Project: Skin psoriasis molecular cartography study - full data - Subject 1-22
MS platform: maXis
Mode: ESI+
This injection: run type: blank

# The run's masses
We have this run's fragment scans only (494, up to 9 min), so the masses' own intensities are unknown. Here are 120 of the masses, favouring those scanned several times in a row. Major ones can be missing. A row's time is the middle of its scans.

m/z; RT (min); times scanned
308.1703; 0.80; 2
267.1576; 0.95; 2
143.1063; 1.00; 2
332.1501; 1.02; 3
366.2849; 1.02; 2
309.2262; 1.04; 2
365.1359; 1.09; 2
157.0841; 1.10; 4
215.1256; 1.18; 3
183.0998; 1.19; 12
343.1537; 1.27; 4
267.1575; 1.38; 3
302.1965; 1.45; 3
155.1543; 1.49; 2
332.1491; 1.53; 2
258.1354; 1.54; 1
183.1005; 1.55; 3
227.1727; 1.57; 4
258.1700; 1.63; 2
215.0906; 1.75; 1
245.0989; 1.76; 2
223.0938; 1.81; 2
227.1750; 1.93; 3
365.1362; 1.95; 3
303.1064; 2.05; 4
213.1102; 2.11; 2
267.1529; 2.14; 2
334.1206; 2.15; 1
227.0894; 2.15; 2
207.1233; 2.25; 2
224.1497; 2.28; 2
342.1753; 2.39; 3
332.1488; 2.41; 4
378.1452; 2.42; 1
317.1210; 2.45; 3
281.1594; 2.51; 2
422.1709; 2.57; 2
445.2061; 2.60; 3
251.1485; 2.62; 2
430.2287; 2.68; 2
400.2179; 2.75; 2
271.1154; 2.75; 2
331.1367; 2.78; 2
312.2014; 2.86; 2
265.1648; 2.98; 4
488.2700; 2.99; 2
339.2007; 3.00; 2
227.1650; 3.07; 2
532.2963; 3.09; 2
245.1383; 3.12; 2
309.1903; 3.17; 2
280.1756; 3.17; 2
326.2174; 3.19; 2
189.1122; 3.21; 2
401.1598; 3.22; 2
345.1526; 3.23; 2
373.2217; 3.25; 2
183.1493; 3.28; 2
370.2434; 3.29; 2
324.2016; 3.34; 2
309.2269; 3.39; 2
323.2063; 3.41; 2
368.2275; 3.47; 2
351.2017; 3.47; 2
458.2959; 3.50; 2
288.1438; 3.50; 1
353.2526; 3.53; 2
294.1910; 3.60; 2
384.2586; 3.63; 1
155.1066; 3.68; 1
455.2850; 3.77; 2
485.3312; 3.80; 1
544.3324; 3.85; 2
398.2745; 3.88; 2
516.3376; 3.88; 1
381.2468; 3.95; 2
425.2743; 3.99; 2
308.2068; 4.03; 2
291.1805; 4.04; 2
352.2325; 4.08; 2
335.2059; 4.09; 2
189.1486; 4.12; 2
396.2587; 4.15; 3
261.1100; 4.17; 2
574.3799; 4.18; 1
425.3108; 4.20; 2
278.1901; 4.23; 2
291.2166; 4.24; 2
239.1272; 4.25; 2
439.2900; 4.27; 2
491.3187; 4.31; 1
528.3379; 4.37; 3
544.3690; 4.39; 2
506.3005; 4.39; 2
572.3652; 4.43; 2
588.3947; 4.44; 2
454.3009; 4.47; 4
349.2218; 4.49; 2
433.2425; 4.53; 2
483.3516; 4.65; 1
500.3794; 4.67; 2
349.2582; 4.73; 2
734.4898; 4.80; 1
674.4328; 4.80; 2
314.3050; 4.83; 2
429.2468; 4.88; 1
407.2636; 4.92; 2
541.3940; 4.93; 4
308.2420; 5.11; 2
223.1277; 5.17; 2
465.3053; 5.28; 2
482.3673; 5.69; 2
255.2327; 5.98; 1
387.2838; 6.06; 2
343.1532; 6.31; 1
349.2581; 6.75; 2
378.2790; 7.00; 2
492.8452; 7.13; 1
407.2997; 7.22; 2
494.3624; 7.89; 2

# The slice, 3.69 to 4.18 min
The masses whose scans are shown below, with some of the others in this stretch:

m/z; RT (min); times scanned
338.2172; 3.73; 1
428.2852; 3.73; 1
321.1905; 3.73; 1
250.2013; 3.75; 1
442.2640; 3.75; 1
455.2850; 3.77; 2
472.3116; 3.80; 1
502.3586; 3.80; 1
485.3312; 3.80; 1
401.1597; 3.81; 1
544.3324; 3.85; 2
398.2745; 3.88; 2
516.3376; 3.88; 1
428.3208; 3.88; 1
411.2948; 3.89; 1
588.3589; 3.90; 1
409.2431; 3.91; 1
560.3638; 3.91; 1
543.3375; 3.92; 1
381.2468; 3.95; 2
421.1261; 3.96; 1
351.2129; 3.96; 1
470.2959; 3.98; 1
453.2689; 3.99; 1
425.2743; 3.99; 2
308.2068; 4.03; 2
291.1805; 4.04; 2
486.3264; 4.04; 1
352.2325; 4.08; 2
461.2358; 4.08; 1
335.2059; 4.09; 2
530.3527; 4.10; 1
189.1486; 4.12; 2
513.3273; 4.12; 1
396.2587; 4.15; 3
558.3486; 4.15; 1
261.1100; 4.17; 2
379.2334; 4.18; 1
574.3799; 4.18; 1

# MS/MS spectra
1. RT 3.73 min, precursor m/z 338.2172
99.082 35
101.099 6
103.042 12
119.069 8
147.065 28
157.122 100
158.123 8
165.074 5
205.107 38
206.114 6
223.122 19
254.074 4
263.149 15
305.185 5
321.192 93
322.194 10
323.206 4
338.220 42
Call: Ion C15H32NO7+, likely [M+NH4]+ of C15H28O7; structure open.
Annotated peaks:
99.082 C6H11O+
119.069 C5H11O3+
147.065 C6H11O4+
157.122 C9H17O2+
205.107 C9H17O5+
223.122 C12H17NO3+•
263.149 C12H23O6+ loss of C3H9NO
321.192 C15H29O7+ loss of NH3
338.220 C15H32NO7+ precursor

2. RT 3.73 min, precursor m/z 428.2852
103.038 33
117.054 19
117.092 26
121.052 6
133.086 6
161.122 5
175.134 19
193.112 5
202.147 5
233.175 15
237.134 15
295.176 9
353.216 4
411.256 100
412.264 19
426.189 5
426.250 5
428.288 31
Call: Ion C19H42NO9+, likely [M+NH4]+ of C19H38O9; structure open.
Annotated peaks:
103.038 C4H7O3+
117.054 C5H9O3+
117.092 C6H13O2+
133.086 C6H13O3+
233.175 C12H25O4+
237.134 C10H21O6+
295.176 C13H27O7+
353.216 C16H33O8+ loss of C3H9NO
411.256 C19H39O9+ loss of NH3
428.288 C19H42NO9+ precursor

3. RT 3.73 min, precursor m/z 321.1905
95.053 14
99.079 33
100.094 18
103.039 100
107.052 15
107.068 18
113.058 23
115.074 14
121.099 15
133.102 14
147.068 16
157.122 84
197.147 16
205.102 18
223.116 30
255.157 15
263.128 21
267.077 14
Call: Elutes with scan 1, and together they fit one molecule, C15H28O7, as [M+NH4]+ there and [M+H]+ here. The ion is then C15H29O7+.

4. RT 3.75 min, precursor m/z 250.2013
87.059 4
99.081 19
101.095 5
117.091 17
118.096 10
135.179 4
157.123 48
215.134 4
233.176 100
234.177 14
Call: Ion C12H28NO4+, likely [M+NH4]+ of C12H24O4; structure open.
Annotated peaks:
99.081 C6H11O+
101.095 C6H13O+
117.091 C6H13O2+
157.123 C9H17O2+
233.176 C12H25O4+ loss of NH3

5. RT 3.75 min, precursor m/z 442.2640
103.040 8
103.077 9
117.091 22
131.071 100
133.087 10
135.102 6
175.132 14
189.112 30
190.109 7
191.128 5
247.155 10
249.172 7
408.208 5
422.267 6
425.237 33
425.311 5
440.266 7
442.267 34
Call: Neutral losses: NH3 to 425.237. By mass alone: 135.102 C6H15O3+, 131.071 C6H11O3+.

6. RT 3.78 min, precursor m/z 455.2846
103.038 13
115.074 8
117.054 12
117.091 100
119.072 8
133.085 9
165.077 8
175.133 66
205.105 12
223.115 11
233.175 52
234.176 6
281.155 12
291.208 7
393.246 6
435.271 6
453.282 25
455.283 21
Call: Ion C21H43O10+, likely [M+H]+ of C21H42O10; structure open.
Annotated peaks:
103.038 C4H7O3+
117.054 C5H9O3+
117.091 C6H13O2+
133.085 C6H13O3+
233.175 C12H25O4+
393.246 C19H37O8+ loss of C2H6O2
455.283 C21H43O10+ precursor

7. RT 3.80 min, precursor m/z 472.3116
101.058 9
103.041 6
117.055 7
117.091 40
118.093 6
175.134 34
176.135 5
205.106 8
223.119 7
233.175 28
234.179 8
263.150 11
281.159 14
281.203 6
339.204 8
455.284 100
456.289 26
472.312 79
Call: Appears at about the same time as scan 6, and together they fit one molecule, C21H42O10, as [M+H]+ there and [M+NH4]+ here. That would make the ion C21H46NO10+.
Annotated peaks:
117.055 C5H9O3+
117.091 C6H13O2+
205.106 C9H17O5+
223.119 C9H19O6+
233.175 C12H25O4+
281.159 C12H25O7+
455.284 C21H43O10+ loss of NH3

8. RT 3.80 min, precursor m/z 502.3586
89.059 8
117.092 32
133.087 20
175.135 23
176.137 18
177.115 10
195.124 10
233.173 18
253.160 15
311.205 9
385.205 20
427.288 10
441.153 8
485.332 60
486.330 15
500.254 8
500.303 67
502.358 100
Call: Neutral losses: NH3 to 485.332. By mass alone: 117.092 C6H13O2+, 89.059 C4H9O2+.

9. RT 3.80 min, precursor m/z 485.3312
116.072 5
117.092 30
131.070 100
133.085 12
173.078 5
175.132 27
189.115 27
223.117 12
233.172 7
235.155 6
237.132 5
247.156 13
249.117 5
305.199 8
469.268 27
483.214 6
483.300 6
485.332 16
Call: By mass alone: 117.092 C6H13O2+, 116.072 C5H10NO2+.

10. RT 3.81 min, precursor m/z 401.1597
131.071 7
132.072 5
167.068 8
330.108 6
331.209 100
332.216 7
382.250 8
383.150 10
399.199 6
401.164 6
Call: Best ion formula, uncertain: C22H25O7+. Much of the strong signal is not assigned to this ion.

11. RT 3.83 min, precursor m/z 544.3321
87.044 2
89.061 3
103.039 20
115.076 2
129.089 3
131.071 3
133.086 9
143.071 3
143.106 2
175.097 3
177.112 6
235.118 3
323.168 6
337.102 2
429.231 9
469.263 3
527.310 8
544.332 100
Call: Ion C24H50NO12+, likely [M+NH4]+ of C24H46O12; structure open.
Annotated peaks:
87.044 C4H7O2+
89.061 C4H9O2+
103.039 C4H7O3+
115.076 C6H11O2+
131.071 C6H11O3+
133.086 C6H13O3+
143.071 C7H11O3+
143.106 C8H15O2+
175.097 C8H15O4+
177.112 C8H17O4+
235.118 C10H19O6+
323.168 C14H27O8+
429.231 C18H37O11+
469.263 C21H41O11+ loss of C3H9NO
527.310 C24H47O12+ loss of NH3
544.332 C24H50NO12+ precursor

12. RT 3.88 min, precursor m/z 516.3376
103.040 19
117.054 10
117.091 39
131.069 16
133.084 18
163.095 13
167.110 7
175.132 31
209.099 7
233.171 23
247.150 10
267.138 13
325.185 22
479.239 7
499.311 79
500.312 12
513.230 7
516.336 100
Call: Ion C23H50NO11+, likely [M+NH4]+ of C23H46O11; structure open.
Annotated peaks:
103.040 C4H7O3+
117.054 C5H9O3+
117.091 C6H13O2+
131.069 C6H11O3+
267.138 C18H19O2+
325.185 C14H29O8+
499.311 C23H47O11+ loss of NH3
516.336 C23H50NO11+ precursor

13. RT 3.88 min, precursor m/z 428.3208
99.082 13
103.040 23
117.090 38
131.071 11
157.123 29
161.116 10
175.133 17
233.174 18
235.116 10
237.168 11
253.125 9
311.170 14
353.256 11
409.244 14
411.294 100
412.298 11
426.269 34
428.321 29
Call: Best ion formula, uncertain: C20H46NO8+. This ion alone may not settle the call.
Annotated peaks:
103.040 C4H7O3+
117.090 C6H13O2+
131.071 C6H11O3+
157.123 C9H17O2+
161.116 C8H17O3+
233.174 C12H25O4+
235.116 C10H19O6+
237.168 C11H25O5+
411.294 C20H43O8+ loss of NH3
428.321 C20H46NO8+ precursor

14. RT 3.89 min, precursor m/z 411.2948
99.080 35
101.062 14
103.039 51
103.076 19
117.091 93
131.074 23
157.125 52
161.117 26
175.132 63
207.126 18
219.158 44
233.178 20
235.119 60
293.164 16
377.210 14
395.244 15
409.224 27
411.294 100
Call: Best ion formula, uncertain: C20H43O8+. This scan alone may not settle the call.

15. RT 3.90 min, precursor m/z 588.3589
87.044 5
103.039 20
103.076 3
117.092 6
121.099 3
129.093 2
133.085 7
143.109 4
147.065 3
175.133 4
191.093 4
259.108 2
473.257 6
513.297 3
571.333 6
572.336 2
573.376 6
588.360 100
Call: Tentative formulas, best first: C26H54NO13+, score 0.65. The first would be C26H50O13 as [M+NH4]+. If C26H54NO13+: fragment formulas: 571.333 C26H51O13+, 473.257 C20H41O12+, 191.093 C8H15O5+, 147.065 C6H11O4+, 133.085 C6H13O3+, 117.092 C6H13O2+, 103.076 C5H11O2+, 103.039 C4H7O3+, 87.044 C4H7O2+. Neutral losses: NH3 to 571.333.

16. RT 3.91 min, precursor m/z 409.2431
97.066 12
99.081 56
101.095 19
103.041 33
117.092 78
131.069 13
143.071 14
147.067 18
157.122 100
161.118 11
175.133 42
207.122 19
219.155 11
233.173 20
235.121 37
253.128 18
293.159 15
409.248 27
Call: Best ion formula, uncertain: C19H37O9+.
Annotated peaks:
97.066 C6H9O+
99.081 C6H11O+
101.095 C6H13O+
117.092 C6H13O2+
143.071 C7H11O3+
157.122 C9H17O2+
161.118 C8H17O3+
207.122 C9H19O5+
233.173 C12H25O4+
253.128 C10H21O7+
293.159 C13H25O7+

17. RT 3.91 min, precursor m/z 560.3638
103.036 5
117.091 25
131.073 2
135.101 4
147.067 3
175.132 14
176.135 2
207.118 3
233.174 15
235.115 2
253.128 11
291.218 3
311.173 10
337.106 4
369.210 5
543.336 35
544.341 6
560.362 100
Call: Ion C25H54NO12+, likely [M+NH4]+ of C25H50O12; structure open.
Annotated peaks:
117.091 C6H13O2+
135.101 C6H15O3+
233.174 C12H25O4+
253.128 C10H21O7+
369.210 C16H33O9+
543.336 C25H51O12+ loss of NH3
560.362 C25H54NO12+ precursor

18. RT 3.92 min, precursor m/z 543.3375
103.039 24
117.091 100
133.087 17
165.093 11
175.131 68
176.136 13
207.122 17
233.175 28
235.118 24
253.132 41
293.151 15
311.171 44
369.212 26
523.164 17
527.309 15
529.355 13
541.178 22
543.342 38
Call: Comes out with scan 17, and the two masses fit one molecule, C25H50O12, as [M+NH4]+ there and [M+H]+ here. The ion is then C25H51O12+.
Annotated peaks:
103.039 C4H7O3+
117.091 C6H13O2+
133.087 C6H13O3+
207.122 C9H19O5+
233.175 C12H25O4+
235.118 C10H19O6+
311.171 C13H27O8+
369.212 C16H33O9+
527.309 C24H47O12+ loss of CH4
543.342 C25H51O12+ precursor

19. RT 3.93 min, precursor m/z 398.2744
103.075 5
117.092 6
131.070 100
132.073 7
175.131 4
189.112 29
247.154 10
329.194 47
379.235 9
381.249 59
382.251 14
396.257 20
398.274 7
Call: Ion C18H40NO8+, likely [M+NH4]+ of C18H36O8; structure open.
Possible structures for C18H36O8 [M+NH4]+ (probability):
15% CC(O)COC(C)COC(C)COC(C)COC(C)COC(C)C(=O)O (in silico)
9% CC(O)COC(C)COC(C)COC(C)C(=O)OC(C)COC(C)CO
5% CC(O)COC(C)COC(C)COC(C)COC(C)COCCC(=O)O
71% none of these
Annotated peaks:
103.075 C5H11O2+
131.070 C6H11O3+
189.112 C9H17O4+
381.249 C18H37O8+ loss of NH3
398.274 C18H40NO8+ precursor

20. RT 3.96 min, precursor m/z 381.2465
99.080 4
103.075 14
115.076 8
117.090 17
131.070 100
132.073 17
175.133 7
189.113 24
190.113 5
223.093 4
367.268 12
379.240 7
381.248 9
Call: Appears at about the same time as scan 19, and together they fit one molecule, C18H36O8, as [M+NH4]+ there and [M+H]+ here. That would make the ion C18H37O8+.
Possible structures for C18H36O8 [M+H]+ (probability):
15% CC(O)COC(C)COC(C)COC(C)COC(C)COC(C)C(=O)O (in silico)
9% CC(O)COC(C)COC(C)COC(C)C(=O)OC(C)COC(C)CO
4% CC(O)COC(C)COC(C)COC(C)COC(C)COCCC(=O)O
72% none of these
Annotated peaks:
99.080 C6H11O+
103.075 C5H11O2+
115.076 C6H11O2+
117.090 C6H13O2+
131.070 C6H11O3+
189.113 C9H17O4+
381.248 C18H37O8+ precursor

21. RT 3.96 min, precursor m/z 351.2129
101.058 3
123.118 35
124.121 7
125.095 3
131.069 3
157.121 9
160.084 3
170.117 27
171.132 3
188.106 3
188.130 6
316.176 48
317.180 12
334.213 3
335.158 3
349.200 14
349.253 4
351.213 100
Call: Best ion formula, uncertain: C18H32NaO5+. This ion alone may not settle the call.

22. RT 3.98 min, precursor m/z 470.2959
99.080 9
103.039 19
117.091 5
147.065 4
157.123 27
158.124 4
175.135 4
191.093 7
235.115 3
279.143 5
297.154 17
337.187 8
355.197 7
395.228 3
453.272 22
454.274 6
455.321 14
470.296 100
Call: Ion C21H44NO10+, likely [M+NH4]+ of C21H40O10; structure open.
Possible structures for C21H40O10 [M+NH4]+ (probability):
14% C=CCOCC(C)OCC(C)OCCOCCOCCOCCOCCOCC(=O)O (in silico)
86% none of these
Annotated peaks:
99.080 C6H11O+
103.039 C4H7O3+
117.091 C6H13O2+
147.065 C6H11O4+
157.123 C9H17O2+
191.093 C8H15O5+
279.143 C12H23O7+
297.154 C12H25O8+
337.187 C15H29O8+
355.197 C15H31O9+
395.228 C18H35O9+ loss of C3H9NO
453.272 C21H41O10+ loss of NH3
470.296 C21H44NO10+ precursor

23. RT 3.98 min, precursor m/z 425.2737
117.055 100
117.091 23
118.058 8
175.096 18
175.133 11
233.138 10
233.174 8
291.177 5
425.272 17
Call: Ion C20H41O9+, likely [M+H]+ of C20H40O9; structure open.
Possible structures for C20H40O9 [M+H]+ (probability):
14% CC(O)COC(C)COC(C)COC(C)COC(C)COC(C)COCC(=O)O (in silico)
3% CC(CO)OCC(C)OCC(C)OCC(C)OCC(C)OCC(C)OCC(=O)O (in silico)
83% none of these
Annotated peaks:
117.055 C5H9O3+
117.091 C6H13O2+
175.096 C8H15O4+
233.138 C11H21O5+
233.174 C12H25O4+
425.272 C20H41O9+ precursor

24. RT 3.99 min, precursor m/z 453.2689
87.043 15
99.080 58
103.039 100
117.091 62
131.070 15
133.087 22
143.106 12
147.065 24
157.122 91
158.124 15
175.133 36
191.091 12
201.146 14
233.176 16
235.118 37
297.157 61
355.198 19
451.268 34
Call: Elutes with scan 22, and together they fit one molecule, C21H40O10, as [M+NH4]+ there and [M+H]+ here. That would make the ion C21H41O10+.
Annotated peaks:
99.080 C6H11O+
103.039 C4H7O3+
117.091 C6H13O2+
131.070 C6H11O3+
143.106 C8H15O2+
147.065 C6H11O4+
157.122 C9H17O2+
191.091 C8H15O5+
235.118 C10H19O6+
355.198 C15H31O9+ loss of C6H10O

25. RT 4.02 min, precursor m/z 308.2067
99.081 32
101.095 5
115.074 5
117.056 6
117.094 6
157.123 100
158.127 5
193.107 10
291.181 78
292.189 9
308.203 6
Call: Ion C14H30NO6+, likely [M+NH4]+ of C14H26O6; structure open.
Annotated peaks:
99.081 C6H11O+
117.056 C5H9O3+
157.123 C9H17O2+
193.107 C8H17O5+
291.181 C14H27O6+ loss of NH3
308.203 C14H30NO6+ precursor

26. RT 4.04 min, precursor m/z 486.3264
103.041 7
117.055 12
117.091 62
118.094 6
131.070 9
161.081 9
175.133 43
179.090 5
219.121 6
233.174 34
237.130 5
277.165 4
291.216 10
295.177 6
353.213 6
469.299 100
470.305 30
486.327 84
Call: Ion C22H48NO10+, likely [M+NH4]+ of C22H44O10; structure open.
Annotated peaks:
117.055 C5H9O3+
117.091 C6H13O2+
131.070 C6H11O3+
161.081 C7H13O4+
179.090 C7H15O5+
233.174 C12H25O4+
291.216 C15H31O5+
295.177 C13H27O7+
469.299 C22H45O10+ loss of NH3
486.327 C22H48NO10+ precursor

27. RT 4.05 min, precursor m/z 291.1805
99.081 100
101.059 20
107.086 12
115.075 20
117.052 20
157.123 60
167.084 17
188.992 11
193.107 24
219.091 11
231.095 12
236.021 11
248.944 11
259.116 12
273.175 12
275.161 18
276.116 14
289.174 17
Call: Elutes with scan 25, and the two masses fit one molecule, C14H26O6, as [M+NH4]+ there and [M+H]+ here. That would make the ion C14H27O6+.
Annotated peaks:
99.081 C6H11O+
101.059 C5H9O2+
107.086 C8H11+
115.075 C6H11O2+
157.123 C9H17O2+
193.107 C8H17O5+ loss of C6H10O

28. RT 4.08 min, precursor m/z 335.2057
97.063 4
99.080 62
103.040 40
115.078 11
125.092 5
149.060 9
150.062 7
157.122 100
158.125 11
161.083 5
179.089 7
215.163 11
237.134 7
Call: Ion C16H31O7+, likely [M+H]+ of C16H30O7; structure open.
Annotated peaks:
99.080 C6H11O+
103.040 C4H7O3+
149.060 C9H9O2+
157.122 C9H17O2+
215.163 C12H23O3+
237.134 C10H21O6+ loss of C6H10O

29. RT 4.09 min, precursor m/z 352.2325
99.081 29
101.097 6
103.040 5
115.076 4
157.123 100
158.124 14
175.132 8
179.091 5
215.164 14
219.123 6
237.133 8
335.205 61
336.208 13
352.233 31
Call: Appears at about the same time as scan 28, and the two masses fit one molecule, C16H30O7, as [M+H]+ there and [M+NH4]+ here. So this ion is probably C16H34NO7+.
Annotated peaks:
99.081 C6H11O+
101.097 C6H13O+
103.040 C4H7O3+
115.076 C6H11O2+
157.123 C9H17O2+
179.091 C7H15O5+
215.164 C12H23O3+
219.123 C10H19O5+
237.133 C10H21O6+
335.205 C16H31O7+ loss of NH3
352.233 C16H34NO7+ precursor

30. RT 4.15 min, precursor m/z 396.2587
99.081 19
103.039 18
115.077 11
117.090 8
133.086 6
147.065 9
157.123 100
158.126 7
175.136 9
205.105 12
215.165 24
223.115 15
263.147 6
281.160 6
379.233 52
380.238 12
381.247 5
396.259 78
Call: Ion C18H38NO8+, likely [M+NH4]+ of C18H34O8; structure open.
Annotated peaks:
99.081 C6H11O+
103.039 C4H7O3+
117.090 C6H13O2+
133.086 C6H13O3+
147.065 C6H11O4+
157.123 C9H17O2+
205.105 C9H17O5+
215.165 C12H23O3+
263.147 C12H23O6+
281.160 C12H25O7+
379.233 C18H35O8+ loss of NH3
396.259 C18H38NO8+ precursor

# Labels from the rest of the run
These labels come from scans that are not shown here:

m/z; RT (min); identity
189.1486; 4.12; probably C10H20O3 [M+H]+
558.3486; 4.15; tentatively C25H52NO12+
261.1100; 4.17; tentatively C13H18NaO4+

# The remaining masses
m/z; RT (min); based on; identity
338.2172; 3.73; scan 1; probably C15H28O7 [M+NH4]+
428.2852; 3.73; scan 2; probably C19H38O9 [M+NH4]+, in a PEG-type series, so probably a contaminant
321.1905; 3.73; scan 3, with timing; probably [M+H]+ of the molecule that gives 338.2172 (C15H28O7)
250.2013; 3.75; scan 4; probably C12H24O4 [M+NH4]+
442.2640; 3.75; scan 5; not assigned
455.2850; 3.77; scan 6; probably C21H42O10 [M+H]+
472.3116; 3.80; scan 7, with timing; probably [M+NH4]+ of the molecule that gives 455.2850 (C21H42O10)
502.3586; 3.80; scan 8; not assigned
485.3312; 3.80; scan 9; not assigned
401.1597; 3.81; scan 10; tentatively C22H25O7+ (the spectrum may be mixed)
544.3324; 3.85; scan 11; probably C24H46O12 [M+NH4]+
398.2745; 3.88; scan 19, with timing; probably [M+NH4]+ of the molecule that gives 381.2468 (C18H36O8)
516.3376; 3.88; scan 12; probably C23H46O11 [M+NH4]+, in a PEG-type series, so probably a contaminant
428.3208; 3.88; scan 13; tentatively C20H46NO8+
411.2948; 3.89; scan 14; tentatively C20H43O8+
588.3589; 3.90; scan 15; not assigned
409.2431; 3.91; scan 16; tentatively C19H37O9+
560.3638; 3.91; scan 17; probably C25H50O12 [M+NH4]+, in a PEG-type series, so probably a contaminant
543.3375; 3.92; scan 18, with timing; probably [M+H]+ of the molecule that gives 560.3638 (C25H50O12), in a PEG-type series, so probably a contaminant
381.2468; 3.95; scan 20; probably C18H36O8 [M+H]+
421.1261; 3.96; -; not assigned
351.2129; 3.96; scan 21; tentatively C18H32NaO5+
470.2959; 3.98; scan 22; probably C21H40O10 [M+NH4]+
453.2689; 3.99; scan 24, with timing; probably [M+H]+ of the molecule that gives 470.2959 (C21H40O10)
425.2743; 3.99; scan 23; probably C20H40O9 [M+H]+
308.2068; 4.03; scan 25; probably C14H26O6 [M+NH4]+
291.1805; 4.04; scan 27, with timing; probably [M+H]+ of the molecule that gives 308.2068 (C14H26O6)
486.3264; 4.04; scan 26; probably C22H44O10 [M+NH4]+
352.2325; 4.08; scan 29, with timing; probably [M+NH4]+ of the molecule that gives 335.2059 (C16H30O7)
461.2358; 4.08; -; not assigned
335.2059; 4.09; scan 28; probably C16H30O7 [M+H]+
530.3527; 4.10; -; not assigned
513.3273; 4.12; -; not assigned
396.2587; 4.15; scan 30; probably C18H34O8 [M+NH4]+
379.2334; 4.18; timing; probably [M+H]+ of the molecule that gives 396.2587 (C18H34O8)
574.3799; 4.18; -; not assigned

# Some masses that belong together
- At 3.73 min, 2 masses probably come from one molecule, C15H28O7: 338.2172 [M+NH4]+ and 321.1905 [M+H]+.
- At 3.77 min, 2 masses probably come from one molecule, C21H42O10: 455.2850 [M+H]+ and 472.3116 [M+NH4]+.
- At 3.91 min, 2 masses probably come from one molecule, C25H50O12, in a PEG-type series, so probably a contaminant: 560.3638 [M+NH4]+ and 543.3375 [M+H]+.
- At 3.95 min, 2 masses probably come from one molecule, C18H36O8: 381.2468 [M+H]+ and 398.2745 [M+NH4]+.
- At 3.98 min, 2 masses probably come from one molecule, C21H40O10: 470.2959 [M+NH4]+ and 453.2689 [M+H]+.
- At 4.03 min, 2 masses probably come from one molecule, C14H26O6: 308.2068 [M+NH4]+ and 291.1805 [M+H]+.
- At 4.09 min, 2 masses probably come from one molecule, C16H30O7: 335.2059 [M+H]+ and 352.2325 [M+NH4]+.
- At 4.15 min, 2 masses probably come from one molecule, C18H34O8: 396.2587 [M+NH4]+ and 379.2334 [M+H]+.